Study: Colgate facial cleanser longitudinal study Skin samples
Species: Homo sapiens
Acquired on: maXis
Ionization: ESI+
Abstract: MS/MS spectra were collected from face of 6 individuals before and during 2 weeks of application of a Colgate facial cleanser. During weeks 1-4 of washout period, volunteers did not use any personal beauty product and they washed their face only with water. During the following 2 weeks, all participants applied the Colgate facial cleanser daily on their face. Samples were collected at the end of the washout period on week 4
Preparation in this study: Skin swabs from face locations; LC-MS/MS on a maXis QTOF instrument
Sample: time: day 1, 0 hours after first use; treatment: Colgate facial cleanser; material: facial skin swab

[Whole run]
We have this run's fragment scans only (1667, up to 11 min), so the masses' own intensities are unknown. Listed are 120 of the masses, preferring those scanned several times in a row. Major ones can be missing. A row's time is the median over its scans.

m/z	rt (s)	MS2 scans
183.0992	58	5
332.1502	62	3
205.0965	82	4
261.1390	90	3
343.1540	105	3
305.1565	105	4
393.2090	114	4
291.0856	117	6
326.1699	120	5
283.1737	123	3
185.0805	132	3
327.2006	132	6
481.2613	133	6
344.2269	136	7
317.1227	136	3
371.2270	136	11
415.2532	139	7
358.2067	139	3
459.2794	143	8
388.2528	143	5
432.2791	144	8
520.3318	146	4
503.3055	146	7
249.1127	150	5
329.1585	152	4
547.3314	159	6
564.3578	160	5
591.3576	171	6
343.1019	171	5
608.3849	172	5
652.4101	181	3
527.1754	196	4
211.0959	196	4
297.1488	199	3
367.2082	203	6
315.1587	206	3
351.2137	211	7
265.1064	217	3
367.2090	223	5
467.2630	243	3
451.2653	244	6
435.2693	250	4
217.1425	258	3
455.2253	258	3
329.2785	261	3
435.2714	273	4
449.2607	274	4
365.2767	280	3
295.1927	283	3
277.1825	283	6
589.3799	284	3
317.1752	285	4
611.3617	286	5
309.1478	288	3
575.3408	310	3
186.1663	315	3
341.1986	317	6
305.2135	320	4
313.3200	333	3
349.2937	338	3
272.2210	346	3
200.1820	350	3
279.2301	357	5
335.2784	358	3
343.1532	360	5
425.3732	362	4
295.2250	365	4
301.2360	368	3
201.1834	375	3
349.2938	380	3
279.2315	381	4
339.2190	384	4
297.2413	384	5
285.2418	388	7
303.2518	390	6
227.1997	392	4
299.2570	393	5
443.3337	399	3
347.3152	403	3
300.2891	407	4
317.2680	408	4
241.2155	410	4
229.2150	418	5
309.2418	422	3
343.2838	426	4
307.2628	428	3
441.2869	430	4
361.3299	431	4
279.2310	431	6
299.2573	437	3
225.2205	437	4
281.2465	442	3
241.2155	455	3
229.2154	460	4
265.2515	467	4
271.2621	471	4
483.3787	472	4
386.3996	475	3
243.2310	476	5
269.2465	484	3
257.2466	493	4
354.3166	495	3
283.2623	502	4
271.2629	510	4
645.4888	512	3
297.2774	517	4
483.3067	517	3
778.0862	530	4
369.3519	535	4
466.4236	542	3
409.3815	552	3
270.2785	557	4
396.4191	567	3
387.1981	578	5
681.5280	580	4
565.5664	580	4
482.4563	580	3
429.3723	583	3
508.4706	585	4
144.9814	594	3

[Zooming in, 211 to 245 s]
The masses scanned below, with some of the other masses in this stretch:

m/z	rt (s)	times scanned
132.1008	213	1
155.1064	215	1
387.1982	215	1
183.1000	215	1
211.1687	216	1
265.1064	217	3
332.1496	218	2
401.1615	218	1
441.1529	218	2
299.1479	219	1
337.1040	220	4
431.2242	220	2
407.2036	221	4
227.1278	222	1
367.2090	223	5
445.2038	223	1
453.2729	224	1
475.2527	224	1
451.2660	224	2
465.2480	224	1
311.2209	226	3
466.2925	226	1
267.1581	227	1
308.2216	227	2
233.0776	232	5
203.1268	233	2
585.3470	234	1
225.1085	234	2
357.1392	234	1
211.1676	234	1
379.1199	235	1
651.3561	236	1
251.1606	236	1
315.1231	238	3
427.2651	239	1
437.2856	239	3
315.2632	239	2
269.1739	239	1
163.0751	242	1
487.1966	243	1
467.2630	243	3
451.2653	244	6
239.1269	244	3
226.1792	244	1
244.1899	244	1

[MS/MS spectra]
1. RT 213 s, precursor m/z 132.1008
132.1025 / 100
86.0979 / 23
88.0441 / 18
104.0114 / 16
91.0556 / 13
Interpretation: Best ion formula, uncertain: C6H14NO2+. This scan alone may not settle the call.

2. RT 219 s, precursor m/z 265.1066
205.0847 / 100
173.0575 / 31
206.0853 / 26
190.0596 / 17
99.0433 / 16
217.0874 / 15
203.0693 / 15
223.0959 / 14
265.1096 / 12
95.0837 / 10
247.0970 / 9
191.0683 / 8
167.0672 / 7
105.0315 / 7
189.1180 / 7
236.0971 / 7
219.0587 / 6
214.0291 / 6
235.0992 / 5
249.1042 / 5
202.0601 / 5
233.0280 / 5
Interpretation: Composition C14H17O5+; not identified further. This scan alone may not settle the call.
Peak formulas, by exact mass: m/z 265.1096 precursor; m/z 247.0970 C14H15O4+; m/z 223.0959 C12H15O4+; m/z 217.0874 C13H13O3+; m/z 205.0847 C12H13O3+; m/z 203.0693 C12H11O3+; m/z 99.0433 C5H7O2+
Candidates for C14H16O5 [M+H]+, with the chance of each: COC(=O)C1=C(O)CCc2c1ccc(OC)c2OC: 0.12; 2-(3,4-dimethoxyphenyl)-4-methoxy-2,3-dihydropyran-6-one, COC1=CC(=O)OC(c2ccc(OC)c(OC)c2)C1: 0.03; something else: 0.85

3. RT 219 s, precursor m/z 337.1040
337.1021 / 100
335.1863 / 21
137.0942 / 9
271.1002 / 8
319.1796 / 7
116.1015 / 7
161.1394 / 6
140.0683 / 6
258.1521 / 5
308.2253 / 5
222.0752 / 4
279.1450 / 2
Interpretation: Best ion formula, uncertain: C18H18NaO5+. This ion alone may not settle the call.

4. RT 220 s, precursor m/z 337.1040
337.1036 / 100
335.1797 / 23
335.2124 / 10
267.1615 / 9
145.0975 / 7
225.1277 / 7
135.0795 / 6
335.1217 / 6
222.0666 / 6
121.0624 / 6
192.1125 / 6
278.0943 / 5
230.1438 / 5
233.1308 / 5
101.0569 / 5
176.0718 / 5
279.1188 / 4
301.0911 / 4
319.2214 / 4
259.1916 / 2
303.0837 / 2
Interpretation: Best ion formula, uncertain: C18H18NaO5+. This ion alone may not settle the call.

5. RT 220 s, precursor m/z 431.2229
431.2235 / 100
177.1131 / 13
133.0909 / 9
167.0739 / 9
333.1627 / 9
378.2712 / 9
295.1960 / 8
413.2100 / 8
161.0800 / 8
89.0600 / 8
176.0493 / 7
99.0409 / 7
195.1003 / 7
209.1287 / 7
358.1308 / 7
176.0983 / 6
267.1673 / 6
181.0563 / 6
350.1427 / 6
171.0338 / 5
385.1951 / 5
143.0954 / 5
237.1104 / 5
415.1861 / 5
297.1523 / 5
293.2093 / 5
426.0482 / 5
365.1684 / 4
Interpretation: Best ion formula, uncertain: C19H36NaO9+. This ion alone may not settle the call.

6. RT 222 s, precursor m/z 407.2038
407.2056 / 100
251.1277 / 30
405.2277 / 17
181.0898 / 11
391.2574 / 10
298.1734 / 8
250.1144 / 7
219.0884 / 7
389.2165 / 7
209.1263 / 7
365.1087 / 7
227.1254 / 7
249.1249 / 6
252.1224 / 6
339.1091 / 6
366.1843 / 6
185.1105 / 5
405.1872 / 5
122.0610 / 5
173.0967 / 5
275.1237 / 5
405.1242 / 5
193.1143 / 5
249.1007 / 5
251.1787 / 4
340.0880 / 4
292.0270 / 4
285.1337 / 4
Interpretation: Best ion formula, uncertain: C22H31O7+. This scan alone may not settle the call.

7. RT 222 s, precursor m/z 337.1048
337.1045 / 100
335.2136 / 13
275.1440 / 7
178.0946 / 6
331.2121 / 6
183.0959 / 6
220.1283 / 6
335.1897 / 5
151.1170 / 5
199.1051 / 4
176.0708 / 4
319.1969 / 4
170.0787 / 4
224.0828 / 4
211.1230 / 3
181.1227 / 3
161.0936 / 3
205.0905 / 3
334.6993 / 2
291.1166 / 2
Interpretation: Best ion formula, uncertain: C18H18NaO5+. This ion alone may not settle the call.

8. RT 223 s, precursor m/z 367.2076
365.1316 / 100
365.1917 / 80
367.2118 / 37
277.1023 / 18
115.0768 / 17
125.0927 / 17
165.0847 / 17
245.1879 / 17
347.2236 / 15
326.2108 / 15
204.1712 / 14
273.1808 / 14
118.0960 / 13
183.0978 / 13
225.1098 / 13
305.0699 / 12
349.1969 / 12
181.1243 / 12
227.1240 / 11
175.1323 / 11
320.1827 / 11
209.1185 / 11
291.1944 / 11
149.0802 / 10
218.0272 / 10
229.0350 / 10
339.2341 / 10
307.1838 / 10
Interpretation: Best ion formula, uncertain: C20H31O6+. This scan alone may not settle the call. Much of the strong signal is not assigned to this ion.

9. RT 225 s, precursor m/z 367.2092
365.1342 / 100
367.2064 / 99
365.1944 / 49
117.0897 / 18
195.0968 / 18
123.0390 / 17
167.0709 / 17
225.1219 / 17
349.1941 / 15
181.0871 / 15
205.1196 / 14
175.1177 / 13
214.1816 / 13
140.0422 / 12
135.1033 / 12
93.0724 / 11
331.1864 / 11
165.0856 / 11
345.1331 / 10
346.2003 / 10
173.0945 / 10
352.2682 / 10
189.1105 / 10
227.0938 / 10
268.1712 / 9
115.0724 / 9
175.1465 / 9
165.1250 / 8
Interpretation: Best ion formula, uncertain: C18H32NaO6+. This scan alone may not settle the call.

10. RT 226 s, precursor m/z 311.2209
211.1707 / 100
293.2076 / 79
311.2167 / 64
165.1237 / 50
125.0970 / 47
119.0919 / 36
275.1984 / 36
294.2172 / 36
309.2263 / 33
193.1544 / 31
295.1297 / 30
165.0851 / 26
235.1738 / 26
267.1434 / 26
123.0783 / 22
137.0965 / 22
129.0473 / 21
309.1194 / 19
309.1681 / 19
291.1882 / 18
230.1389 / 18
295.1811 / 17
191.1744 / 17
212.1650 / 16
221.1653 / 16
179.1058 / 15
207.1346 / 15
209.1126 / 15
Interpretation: Precursor loses 2 H2O to 275.1984. Small ions: 125.0970 C8H13O+.

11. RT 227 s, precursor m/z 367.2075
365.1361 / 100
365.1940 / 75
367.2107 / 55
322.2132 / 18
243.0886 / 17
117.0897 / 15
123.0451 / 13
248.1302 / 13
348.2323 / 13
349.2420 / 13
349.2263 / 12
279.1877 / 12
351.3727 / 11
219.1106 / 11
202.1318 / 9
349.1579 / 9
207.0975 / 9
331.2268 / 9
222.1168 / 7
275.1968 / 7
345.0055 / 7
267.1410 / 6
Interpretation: Best ion formula, uncertain: C18H32NaO6+. This scan alone may not settle the call.

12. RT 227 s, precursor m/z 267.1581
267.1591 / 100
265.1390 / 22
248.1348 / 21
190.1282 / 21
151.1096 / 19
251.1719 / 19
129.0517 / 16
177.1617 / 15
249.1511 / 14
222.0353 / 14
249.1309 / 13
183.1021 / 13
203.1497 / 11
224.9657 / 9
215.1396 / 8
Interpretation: Composition C15H23O4+; not identified further. This scan alone may not settle the call. Much of the strong signal is not assigned to this ion.

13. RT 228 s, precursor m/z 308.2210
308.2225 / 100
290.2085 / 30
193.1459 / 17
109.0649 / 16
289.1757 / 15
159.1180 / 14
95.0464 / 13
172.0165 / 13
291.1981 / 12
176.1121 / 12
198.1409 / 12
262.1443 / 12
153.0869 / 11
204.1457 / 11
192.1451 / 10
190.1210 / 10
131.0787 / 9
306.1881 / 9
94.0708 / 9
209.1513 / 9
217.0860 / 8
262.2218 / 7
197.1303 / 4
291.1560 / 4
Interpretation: Ion C18H30NO3+, likely [M+H]+ of C18H29NO3; structure open.

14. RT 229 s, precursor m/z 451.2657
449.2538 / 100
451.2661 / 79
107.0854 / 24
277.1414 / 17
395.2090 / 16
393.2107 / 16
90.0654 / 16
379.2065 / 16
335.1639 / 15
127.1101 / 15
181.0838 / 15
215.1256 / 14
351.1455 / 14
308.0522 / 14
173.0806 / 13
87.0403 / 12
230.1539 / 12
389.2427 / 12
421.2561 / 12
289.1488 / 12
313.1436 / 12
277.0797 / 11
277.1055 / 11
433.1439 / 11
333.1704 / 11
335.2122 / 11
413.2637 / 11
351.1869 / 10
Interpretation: Precursor loses CH2O to 421.2561. Small ions: 107.0854 C8H11+.

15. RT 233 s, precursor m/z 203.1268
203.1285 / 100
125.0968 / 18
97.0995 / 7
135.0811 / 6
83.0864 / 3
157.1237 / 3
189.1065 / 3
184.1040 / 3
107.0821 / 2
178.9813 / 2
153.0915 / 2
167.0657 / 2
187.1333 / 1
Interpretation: Ion C10H19O4+, likely [M+H]+ of C10H18O4; structure open. This scan alone may not settle the call.
Peak formulas, by exact mass: m/z 203.1285 precursor; m/z 153.0915 C9H13O2+; m/z 135.0811 C9H11O+; m/z 125.0968 C8H13O+; m/z 83.0864 C6H11+
Candidates for C10H18O4 [M+H]+, with the chance of each: COC(=O)CCCCCCCC(=O)O: 0.44; Sebacic acid, O=C(O)CCCCCCCCC(=O)O: 0.17; something else: 0.39

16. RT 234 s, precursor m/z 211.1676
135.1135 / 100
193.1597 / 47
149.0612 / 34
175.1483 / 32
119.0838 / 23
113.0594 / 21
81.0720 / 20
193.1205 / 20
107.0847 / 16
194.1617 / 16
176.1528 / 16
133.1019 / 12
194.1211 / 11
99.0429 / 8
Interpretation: Ion C13H23O2+, likely [M+H]+ of C13H22O2; structure open. Much of the strong signal is not assigned to this ion.

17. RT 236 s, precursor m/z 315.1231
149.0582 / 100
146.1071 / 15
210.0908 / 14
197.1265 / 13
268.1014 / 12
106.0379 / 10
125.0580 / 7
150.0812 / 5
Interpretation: [M+H]+ of C18H18O5, probably Diethylene glycol dibenzoate, O=C(OCCOCCOC(=O)c1ccccc1)c1ccccc1. This scan alone may not settle the call.
Peak formulas, by exact mass: m/z 149.0582 C9H9O2+
Candidates for C18H18O5 [M+H]+, with the chance of each: Diethylene glycol dibenzoate, O=C(OCCOCCOC(=O)c1ccccc1)c1ccccc1: 0.73; something else: 0.27

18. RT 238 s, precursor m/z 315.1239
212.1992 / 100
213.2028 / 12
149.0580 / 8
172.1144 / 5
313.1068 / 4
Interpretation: Best ion formula, uncertain: C18H19O5+. This scan alone may not settle the call. Much of the strong signal is not assigned to this ion.

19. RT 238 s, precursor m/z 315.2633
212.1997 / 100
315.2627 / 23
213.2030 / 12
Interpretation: Tentatively 2-[3-(decanoylamino)propyl-dimethylazaniumyl]acetate, CCCCCCCCCC(=O)NCCC[N+](C)(C)CC(=O)[O-] (C17H34N2O3, [M+H]+).
Peak formulas, by exact mass: m/z 315.2627 precursor; m/z 212.1997 C13H26NO+
Candidates for C17H34N2O3 [M+H]+, with the chance of each: 2-[3-(decanoylamino)propyl-dimethylazaniumyl]acetate, CCCCCCCCCC(=O)NCCC[N+](C)(C)CC(=O)[O-]: 0.54; something else: 0.46

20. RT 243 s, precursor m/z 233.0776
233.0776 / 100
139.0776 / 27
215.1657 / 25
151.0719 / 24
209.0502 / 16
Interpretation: Best ion formula, uncertain: C11H14NaO4+.

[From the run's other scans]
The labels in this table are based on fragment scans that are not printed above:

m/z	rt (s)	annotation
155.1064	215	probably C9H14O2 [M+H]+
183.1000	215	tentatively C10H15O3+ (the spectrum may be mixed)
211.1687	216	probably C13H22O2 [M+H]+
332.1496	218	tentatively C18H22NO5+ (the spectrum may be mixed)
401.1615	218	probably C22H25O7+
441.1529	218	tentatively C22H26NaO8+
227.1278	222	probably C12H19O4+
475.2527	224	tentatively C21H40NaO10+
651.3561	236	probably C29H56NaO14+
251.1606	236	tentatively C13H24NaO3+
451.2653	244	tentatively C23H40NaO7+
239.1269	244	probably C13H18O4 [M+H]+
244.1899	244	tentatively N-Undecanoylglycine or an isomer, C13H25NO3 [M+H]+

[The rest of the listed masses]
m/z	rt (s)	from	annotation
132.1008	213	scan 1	tentatively C6H14NO2+
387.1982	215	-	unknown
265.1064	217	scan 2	probably C14H17O5+
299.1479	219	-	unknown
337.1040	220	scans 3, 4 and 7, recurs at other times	tentatively C18H18NaO5+ (perhaps background, or a peak's tail)
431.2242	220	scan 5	tentatively C19H36NaO9+
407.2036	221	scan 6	tentatively C22H31O7+
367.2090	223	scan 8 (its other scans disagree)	tentatively C20H31O6+ (the spectrum may be mixed)
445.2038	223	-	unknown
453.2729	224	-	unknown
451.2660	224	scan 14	unknown
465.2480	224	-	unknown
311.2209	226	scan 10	unknown
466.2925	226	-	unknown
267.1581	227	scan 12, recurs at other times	probably C15H23O4+ (the spectrum may be mixed) (perhaps background, or a peak's tail)
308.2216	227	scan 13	probably C18H29NO3 [M+H]+
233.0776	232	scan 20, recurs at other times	tentatively C11H14NaO4+ (perhaps background, or a peak's tail)
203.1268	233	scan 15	probably C10H18O4 [M+H]+
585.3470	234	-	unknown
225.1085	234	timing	probably [M+Na]+ of the molecule that gives 203.1268 (C10H18O4)
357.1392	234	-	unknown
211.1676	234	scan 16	probably C13H22O2 [M+H]+ (the spectrum may be mixed)
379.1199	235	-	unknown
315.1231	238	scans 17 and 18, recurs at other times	likely Diethylene glycol dibenzoate, C18H18O5 [M+H]+, usually a lab contaminant (perhaps background, or a peak's tail)
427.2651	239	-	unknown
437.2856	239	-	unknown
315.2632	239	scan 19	tentatively 2-[3-(decanoylamino)propyl-dimethylazaniumyl]acetate, C17H34N2O3 [M+H]+, usually a lab contaminant
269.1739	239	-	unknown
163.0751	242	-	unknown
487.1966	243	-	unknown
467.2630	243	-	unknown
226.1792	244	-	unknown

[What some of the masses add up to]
- At 233 s, 2 masses probably come from one molecule, C10H18O4: 203.1268 [M+H]+ and 225.1085 [M+Na]+.